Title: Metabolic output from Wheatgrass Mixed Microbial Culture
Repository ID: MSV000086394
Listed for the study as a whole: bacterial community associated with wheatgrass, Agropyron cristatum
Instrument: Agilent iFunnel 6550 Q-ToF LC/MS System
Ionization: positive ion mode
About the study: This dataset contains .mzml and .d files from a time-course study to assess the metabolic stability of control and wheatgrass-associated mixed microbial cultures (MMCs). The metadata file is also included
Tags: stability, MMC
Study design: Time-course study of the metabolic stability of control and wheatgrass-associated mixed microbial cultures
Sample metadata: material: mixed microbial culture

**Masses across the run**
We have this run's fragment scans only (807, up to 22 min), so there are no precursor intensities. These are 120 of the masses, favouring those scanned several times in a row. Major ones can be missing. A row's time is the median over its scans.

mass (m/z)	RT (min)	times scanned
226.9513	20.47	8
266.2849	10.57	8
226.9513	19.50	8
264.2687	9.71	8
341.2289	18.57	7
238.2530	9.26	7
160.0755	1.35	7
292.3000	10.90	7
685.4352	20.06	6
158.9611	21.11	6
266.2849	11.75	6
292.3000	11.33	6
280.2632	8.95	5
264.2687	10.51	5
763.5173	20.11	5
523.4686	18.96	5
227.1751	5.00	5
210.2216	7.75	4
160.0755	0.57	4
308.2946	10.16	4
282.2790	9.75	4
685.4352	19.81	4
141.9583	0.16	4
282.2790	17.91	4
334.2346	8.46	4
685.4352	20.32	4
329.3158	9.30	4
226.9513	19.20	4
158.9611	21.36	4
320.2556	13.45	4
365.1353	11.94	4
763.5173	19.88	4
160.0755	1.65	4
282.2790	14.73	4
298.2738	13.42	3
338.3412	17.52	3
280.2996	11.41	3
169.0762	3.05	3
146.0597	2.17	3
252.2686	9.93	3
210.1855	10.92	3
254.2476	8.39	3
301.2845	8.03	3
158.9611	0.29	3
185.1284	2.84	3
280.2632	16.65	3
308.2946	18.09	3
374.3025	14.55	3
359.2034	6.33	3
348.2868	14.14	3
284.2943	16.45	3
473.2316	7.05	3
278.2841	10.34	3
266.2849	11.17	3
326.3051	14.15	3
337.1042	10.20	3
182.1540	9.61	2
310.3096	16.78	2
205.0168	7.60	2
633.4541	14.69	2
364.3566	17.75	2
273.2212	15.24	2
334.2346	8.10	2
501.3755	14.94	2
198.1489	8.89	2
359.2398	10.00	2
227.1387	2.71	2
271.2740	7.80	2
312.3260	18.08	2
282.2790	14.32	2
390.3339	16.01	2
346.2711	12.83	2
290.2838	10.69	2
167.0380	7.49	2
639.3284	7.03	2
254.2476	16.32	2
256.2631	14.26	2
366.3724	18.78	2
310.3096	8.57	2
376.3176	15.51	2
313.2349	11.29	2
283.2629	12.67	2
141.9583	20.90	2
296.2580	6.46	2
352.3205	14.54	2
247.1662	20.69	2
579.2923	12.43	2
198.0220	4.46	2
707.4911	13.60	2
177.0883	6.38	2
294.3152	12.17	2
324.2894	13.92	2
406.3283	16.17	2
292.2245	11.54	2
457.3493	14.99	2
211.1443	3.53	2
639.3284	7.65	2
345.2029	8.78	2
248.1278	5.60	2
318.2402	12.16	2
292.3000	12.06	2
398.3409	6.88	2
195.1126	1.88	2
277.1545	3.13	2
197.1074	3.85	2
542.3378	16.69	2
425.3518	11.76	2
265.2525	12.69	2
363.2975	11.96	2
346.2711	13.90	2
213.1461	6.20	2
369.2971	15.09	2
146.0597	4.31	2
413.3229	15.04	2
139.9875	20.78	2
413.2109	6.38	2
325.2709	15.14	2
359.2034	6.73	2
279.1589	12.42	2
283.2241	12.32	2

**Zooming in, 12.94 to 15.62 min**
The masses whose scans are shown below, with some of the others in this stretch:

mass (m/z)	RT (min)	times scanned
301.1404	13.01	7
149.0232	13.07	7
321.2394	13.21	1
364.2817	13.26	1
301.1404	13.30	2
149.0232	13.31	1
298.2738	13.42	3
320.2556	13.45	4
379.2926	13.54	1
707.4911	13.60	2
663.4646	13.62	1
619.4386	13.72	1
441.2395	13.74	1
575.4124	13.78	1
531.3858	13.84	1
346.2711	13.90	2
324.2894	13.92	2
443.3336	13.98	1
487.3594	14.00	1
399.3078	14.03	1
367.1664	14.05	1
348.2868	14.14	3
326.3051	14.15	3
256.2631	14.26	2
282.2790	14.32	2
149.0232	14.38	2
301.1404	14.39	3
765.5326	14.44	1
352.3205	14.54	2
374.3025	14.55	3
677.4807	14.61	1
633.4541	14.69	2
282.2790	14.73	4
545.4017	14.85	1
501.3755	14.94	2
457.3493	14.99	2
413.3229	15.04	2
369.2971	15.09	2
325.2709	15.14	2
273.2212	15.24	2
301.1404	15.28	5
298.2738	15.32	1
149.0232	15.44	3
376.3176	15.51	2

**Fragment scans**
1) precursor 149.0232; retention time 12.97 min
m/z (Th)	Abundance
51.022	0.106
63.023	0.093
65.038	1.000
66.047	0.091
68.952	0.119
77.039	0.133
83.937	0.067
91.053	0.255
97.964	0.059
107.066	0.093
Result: Composition C8H5O3+; not identified further. A better scan would help confirm this.

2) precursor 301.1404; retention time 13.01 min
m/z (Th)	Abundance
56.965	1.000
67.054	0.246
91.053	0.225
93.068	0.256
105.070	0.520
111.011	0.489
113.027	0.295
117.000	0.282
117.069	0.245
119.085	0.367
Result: Fragments: 119.085 C9H11+, 117.069 C9H9+, 105.070 C8H9+, 91.053 C7H7+, 67.054 C5H7+. Ion formula probably C16H22NaO4+.

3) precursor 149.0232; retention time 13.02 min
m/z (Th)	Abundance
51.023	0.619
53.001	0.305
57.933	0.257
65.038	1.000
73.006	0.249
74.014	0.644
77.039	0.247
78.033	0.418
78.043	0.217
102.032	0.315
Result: Fragment formulas: 65.038 C5H5+, 53.001 C3HO+, 51.023 C4H3+. Composition C8H5O3+; not identified further.

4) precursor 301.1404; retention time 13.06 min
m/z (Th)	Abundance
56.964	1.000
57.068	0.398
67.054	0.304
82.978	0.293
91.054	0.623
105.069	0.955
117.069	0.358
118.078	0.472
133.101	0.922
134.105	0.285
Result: Ion formula probably C16H22NaO4+.

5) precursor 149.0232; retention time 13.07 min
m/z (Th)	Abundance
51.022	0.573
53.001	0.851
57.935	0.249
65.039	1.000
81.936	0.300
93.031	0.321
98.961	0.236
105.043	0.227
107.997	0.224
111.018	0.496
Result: Fragment formulas: 65.039 C5H5+, 53.001 C3HO+. Composition C8H5O3+; not identified further. Much of the strong signal is not assigned to this ion.

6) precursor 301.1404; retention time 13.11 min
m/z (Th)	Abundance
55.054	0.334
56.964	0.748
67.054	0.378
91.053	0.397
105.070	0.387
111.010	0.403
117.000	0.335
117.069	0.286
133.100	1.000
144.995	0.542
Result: Ion formula probably C16H22NaO4+.

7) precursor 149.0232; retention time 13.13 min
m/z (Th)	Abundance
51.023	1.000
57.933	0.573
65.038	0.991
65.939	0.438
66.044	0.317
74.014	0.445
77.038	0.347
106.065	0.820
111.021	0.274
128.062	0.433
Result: Peaks explained: 77.038 C6H5+, 65.038 C5H5+, 51.023 C4H3+. Composition C8H5O3+; not identified further.

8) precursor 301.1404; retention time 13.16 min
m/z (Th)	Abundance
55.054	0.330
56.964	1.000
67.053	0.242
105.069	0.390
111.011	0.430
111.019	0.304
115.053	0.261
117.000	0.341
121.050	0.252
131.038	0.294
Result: Low-mass fragments fit 67.053 C5H7+, 55.054 C4H7+.

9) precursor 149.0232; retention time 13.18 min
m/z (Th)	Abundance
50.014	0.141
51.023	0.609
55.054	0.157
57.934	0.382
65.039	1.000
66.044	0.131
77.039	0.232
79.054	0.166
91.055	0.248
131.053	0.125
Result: Composition C8H5O3+; not identified further. A better scan would help confirm this.

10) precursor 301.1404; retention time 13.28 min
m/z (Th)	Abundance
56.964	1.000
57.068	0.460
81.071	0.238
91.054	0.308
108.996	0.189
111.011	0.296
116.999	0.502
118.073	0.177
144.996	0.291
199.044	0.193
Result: Assigned ions: 91.054 C7H7+, 81.071 C6H9+. Ion formula probably C16H22NaO4+. Much of the strong signal is not assigned to this ion.

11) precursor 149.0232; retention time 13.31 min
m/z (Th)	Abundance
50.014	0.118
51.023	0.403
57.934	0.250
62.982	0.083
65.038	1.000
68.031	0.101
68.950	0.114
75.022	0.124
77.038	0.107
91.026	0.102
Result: Neutral losses: C2H2O3 to 75.022. Composition C8H5O3+; not identified further. A better scan would help confirm this.

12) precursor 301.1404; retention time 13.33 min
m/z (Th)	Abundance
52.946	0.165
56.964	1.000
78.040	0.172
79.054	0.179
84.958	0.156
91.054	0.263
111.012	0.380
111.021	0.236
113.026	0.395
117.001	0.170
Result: Ion formula probably C16H22NaO4+. A better scan would help confirm this. Much of the strong signal is not assigned to this ion.

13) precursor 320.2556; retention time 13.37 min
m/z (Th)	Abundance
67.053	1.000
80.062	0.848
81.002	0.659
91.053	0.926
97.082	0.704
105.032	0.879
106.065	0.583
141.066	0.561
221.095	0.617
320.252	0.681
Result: Low-mass fragments fit 106.065 C7H8N+, 91.053 C7H7+, 67.053 C5H7+. Possible markers: 91.053 (benzyl or tropylium).

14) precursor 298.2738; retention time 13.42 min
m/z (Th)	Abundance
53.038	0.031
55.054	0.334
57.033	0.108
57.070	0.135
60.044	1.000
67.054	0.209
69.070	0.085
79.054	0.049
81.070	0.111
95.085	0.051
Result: Peaks explained: 60.044 C2H6NO+, 55.054 C4H7+. C18H36NO2+; most likely C18H35NO2 as [M+H]+. No structure assigned.

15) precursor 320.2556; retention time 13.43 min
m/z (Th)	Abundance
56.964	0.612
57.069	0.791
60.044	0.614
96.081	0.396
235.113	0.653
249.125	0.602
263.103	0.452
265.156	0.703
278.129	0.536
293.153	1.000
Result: Elutes with scan 14, and the two masses fit one molecule, C18H35NO2, as [M+H]+ there and [M+Na]+ here. That would make the ion C18H35NNaO2+.

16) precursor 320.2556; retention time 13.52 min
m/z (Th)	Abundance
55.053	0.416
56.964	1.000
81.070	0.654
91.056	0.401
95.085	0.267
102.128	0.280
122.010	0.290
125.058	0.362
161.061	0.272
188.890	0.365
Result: Elutes with scan 14, and the two masses fit one molecule, C18H35NO2, as [M+H]+ there and [M+Na]+ here. That would make the ion C18H35NNaO2+.

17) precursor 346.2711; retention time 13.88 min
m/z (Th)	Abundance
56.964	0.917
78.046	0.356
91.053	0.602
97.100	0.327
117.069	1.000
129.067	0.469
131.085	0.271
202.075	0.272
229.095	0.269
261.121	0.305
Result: Composition C20H37NNaO2+; not identified further. Another ion of the same compound would help confirm this.

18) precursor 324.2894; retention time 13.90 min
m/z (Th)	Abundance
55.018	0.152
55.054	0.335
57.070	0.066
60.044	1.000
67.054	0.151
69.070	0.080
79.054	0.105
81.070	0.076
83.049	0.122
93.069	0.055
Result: Fragments: 67.054 C5H7+, 60.044 C2H6NO+, 55.054 C4H7+, 55.018 C3H3O+. Composition C20H38NO2+; not identified further.

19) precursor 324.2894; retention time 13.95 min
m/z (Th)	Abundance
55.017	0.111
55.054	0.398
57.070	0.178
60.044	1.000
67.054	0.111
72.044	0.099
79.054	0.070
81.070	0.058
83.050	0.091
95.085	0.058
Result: Peaks explained: 72.044 C3H6NO+, 67.054 C5H7+, 60.044 C2H6NO+, 57.070 C4H9+, 55.054 C4H7+, 55.017 C3H3O+. C20H38NO2+; most likely C20H37NO2 as [M+H]+. No structure assigned.

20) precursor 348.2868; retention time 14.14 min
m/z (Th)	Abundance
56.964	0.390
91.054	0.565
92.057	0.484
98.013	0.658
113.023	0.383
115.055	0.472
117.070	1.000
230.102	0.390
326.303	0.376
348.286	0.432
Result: Composition C20H39NNaO2+; not identified further. Another ion of the same compound would help confirm this. Much of the strong signal is not assigned to this ion.

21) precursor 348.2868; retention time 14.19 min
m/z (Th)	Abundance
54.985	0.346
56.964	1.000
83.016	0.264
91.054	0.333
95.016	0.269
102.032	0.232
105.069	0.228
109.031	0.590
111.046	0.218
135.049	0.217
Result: Composition C20H39NNaO2+; not identified further. Another ion of the same compound would help confirm this. Much of the strong signal is not assigned to this ion.

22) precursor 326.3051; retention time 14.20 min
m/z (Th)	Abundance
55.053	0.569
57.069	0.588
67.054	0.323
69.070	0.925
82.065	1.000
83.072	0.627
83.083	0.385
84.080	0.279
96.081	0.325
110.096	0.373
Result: Assigned product ions: 82.065 C5H8N+, 69.070 C5H9+, 57.069 C4H9+, 55.053 C4H7+. C20H40NO2+; most likely C20H39NO2 as [M+H]+. No structure assigned.
Chance of each structure for C20H39NO2 [M+H]+: N-[(E,2S,3R)-3-hydroxyoctadec-4-en-2-yl]acetamide, CCCCCCCCCCCCCC=CC(O)C(C)NC(C)=O 0.31 | none of these 0.69

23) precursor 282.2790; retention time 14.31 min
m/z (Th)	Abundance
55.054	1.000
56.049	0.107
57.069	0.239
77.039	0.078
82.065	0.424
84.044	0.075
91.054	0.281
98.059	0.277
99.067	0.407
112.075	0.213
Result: C18H36NO+; most likely C18H35NO as [M+H]+. No structure assigned.

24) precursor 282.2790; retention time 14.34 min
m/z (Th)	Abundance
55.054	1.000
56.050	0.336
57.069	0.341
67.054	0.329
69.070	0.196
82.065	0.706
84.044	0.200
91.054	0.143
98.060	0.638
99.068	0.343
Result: C18H36NO+; most likely C18H35NO as [M+H]+. No structure assigned.

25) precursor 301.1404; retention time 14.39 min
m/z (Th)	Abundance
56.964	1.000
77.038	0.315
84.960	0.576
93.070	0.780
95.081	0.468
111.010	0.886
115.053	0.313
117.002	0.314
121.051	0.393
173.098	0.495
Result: Ion formula probably C16H22NaO4+. Much of the strong signal is not assigned to this ion.

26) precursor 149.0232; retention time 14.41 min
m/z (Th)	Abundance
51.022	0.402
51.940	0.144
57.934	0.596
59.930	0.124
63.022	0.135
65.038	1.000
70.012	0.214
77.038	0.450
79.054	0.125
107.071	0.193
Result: Neutral losses: C3H2O3 to 63.022. Composition C8H5O3+; not identified further. A better scan would help confirm this.

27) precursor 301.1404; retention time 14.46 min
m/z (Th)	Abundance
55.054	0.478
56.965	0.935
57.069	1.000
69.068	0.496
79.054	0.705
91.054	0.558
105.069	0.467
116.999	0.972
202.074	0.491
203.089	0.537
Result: Peaks explained: 105.069 C8H9+, 91.054 C7H7+, 79.054 C6H7+, 57.069 C4H9+, 55.054 C4H7+. Ion formula probably C16H22NaO4+.

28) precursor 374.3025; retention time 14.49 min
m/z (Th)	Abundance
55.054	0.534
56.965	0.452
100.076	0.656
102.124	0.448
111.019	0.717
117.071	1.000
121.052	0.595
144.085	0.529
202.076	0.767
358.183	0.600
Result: Composition C22H41NNaO2+; not identified further. Another ion of the same compound would help confirm this.

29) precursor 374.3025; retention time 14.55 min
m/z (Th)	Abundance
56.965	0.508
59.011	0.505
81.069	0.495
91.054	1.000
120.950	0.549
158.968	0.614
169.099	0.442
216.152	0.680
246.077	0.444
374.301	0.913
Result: Composition C22H41NNaO2+; not identified further. Another ion of the same compound would help confirm this. Much of the strong signal is not assigned to this ion.

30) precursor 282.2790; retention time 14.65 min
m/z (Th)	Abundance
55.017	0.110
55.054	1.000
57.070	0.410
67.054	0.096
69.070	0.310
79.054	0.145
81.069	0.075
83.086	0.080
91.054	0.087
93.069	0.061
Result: Composition C18H36NO+; not identified further. Class: Fatty Acyls.

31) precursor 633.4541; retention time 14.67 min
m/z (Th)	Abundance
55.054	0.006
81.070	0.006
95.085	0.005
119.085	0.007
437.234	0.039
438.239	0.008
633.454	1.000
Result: Low-mass fragments fit 81.070 C6H9+, 55.054 C4H7+.

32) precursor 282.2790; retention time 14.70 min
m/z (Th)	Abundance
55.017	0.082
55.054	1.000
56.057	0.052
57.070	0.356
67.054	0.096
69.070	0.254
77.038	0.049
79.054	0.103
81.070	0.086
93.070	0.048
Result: Composition C18H36NO+; not identified further.

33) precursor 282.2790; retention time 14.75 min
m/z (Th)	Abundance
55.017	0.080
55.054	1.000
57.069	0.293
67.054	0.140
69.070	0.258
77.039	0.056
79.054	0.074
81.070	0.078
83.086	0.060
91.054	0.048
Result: Composition C18H36NO+; not identified further. Class: Fatty Acyls.

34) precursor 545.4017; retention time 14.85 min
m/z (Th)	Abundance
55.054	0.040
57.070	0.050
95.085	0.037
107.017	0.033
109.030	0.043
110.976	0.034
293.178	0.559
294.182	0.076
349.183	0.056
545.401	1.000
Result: Low-mass fragments fit 95.085 C7H11+, 57.070 C4H9+, 55.054 C4H7+.

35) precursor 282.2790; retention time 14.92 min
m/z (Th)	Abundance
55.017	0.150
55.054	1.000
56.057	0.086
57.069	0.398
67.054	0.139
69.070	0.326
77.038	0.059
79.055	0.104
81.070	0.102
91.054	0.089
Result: Fragments: 57.069 C4H9+, 55.054 C4H7+. Composition C18H36NO+; not identified further. Class: Fatty Acyls.

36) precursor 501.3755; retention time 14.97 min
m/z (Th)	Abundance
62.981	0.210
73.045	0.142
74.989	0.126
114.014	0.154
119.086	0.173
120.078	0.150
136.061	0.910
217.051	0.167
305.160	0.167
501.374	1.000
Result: Low-mass fragments fit 119.086 C9H11+.

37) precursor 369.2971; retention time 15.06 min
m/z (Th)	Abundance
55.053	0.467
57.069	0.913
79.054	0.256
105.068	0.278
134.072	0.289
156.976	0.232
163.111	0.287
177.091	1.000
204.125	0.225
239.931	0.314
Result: Low-mass fragments fit 79.054 C6H7+, 57.069 C4H9+.

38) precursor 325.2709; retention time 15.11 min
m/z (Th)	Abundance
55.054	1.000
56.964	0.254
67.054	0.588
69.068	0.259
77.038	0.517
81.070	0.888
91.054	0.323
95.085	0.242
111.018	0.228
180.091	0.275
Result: Low-mass fragments fit 91.054 C7H7+, 81.070 C6H9+, 77.038 C6H5+, 67.054 C5H7+, 55.054 C4H7+. Possible markers: 91.054 (benzyl or tropylium).

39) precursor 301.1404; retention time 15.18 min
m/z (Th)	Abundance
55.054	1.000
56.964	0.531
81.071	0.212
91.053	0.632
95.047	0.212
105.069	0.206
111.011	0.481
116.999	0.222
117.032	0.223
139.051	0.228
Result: Assigned product ions: 117.032 C8H5O+, 105.069 C8H9+, 95.047 C4H8NaO+, 55.054 C4H7+. Composition C16H22NaO4+; not identified further.

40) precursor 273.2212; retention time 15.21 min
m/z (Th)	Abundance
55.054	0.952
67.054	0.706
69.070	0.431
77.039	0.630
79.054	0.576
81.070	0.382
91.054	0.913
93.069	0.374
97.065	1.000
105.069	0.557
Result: Fragments: 97.065 C6H9O+, 55.054 C4H7+. C19H29O+; most likely C19H28O as [M+H]+. No structure assigned.

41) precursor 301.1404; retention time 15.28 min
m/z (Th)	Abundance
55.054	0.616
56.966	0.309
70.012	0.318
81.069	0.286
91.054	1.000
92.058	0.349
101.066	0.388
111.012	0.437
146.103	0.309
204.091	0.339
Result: Assigned ions: 91.054 C7H7+, 55.054 C4H7+. Ion formula probably C16H22NaO4+.

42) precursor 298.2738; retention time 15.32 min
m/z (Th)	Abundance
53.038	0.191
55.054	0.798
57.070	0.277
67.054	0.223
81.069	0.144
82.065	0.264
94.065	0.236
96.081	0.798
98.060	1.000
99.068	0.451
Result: Assigned product ions: 98.060 C5H8NO+, 96.081 C6H10N+, 55.054 C4H7+. C18H36NO2+; most likely C18H35NO2 as [M+H]+. No structure assigned.

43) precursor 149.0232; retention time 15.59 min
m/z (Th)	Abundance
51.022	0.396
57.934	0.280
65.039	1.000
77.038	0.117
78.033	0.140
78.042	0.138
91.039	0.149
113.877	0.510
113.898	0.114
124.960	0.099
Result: Composition C8H5O3+; not identified further.

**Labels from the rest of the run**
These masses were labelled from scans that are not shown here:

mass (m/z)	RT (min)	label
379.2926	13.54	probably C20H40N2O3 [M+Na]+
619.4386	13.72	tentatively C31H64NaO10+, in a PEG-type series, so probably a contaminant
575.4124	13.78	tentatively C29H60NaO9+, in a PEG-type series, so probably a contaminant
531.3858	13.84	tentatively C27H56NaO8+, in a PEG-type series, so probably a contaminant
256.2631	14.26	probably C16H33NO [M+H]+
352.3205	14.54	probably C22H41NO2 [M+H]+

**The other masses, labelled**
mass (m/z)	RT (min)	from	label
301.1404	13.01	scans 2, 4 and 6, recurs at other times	tentatively C16H22NaO4+ (perhaps background, or a peak's tail)
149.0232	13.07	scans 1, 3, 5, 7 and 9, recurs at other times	probably C8H5O3+ (perhaps background, or a peak's tail)
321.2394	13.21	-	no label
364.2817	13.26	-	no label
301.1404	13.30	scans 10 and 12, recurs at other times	tentatively C16H22NaO4+ (the spectrum may be mixed) (perhaps background, or a peak's tail)
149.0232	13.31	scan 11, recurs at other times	probably C8H5O3+ (perhaps background, or a peak's tail)
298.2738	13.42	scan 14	probably C18H35NO2 [M+H]+
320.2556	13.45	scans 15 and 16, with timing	probably [M+Na]+ of the molecule that gives 298.2738 (C18H35NO2)
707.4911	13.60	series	likely a PEG-type polymer or detergent, one of a series 44.026 Da apart in neutral mass
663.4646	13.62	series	likely a PEG-type polymer or detergent, one of a series 44.026 Da apart in neutral mass
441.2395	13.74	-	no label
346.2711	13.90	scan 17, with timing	probably [M+Na]+ of the molecule that gives 324.2894 (C20H37NO2)
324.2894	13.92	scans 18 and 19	probably C20H37NO2 [M+H]+
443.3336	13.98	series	likely a PEG-type polymer or detergent, one of a series 44.026 Da apart in neutral mass
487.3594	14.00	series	likely a PEG-type polymer or detergent, one of a series 44.026 Da apart in neutral mass
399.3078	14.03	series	likely a PEG-type polymer or detergent, one of a series 44.026 Da apart in neutral mass
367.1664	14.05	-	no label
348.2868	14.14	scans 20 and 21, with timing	probably [M+Na]+ of the molecule that gives 326.3051 (C20H39NO2)
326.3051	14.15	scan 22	probably C20H39NO2 [M+H]+
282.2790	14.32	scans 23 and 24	probably C18H35NO [M+H]+
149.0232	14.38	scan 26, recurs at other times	probably C8H5O3+ (perhaps background, or a peak's tail)
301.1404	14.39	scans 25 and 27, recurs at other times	tentatively C16H22NaO4+ (the spectrum may be mixed) (perhaps background, or a peak's tail)
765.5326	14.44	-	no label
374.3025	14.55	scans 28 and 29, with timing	probably [M+Na]+ of the molecule that gives 352.3205 (C22H41NO2)
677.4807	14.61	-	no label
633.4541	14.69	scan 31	no label
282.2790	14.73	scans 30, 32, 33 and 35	C18H36NO+
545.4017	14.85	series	likely a PEG-type polymer or detergent, one of a series 44.026 Da apart in neutral mass
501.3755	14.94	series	likely a PEG-type polymer or detergent, one of a series 44.026 Da apart in neutral mass
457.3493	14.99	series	likely a PEG-type polymer or detergent, one of a series 44.026 Da apart in neutral mass
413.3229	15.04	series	likely a PEG-type polymer or detergent, one of a series 44.026 Da apart in neutral mass
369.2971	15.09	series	likely a PEG-type polymer or detergent, one of a series 44.026 Da apart in neutral mass
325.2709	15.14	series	likely a PEG-type polymer or detergent, one of a series 44.026 Da apart in neutral mass
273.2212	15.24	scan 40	probably C19H28O [M+H]+
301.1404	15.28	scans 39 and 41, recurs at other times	C16H22NaO4+ (perhaps background, or a peak's tail)
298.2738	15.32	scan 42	probably C18H35NO2 [M+H]+
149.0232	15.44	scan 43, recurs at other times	C8H5O3+ (perhaps background, or a peak's tail)
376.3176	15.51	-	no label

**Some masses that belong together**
- At 13.42 min, 2 masses probably come from one molecule, C18H35NO2: 298.2738 [M+H]+ and 320.2556 [M+Na]+.
- At 13.92 min, 2 masses probably come from one molecule, C20H37NO2: 324.2894 [M+H]+ and 346.2711 [M+Na]+.
- At 14.15 min, 2 masses probably come from one molecule, C20H39NO2: 326.3051 [M+H]+ and 348.2868 [M+Na]+.
- At 14.54 min, 2 masses probably come from one molecule, C22H41NO2: 352.3205 [M+H]+ and 374.3025 [M+Na]+.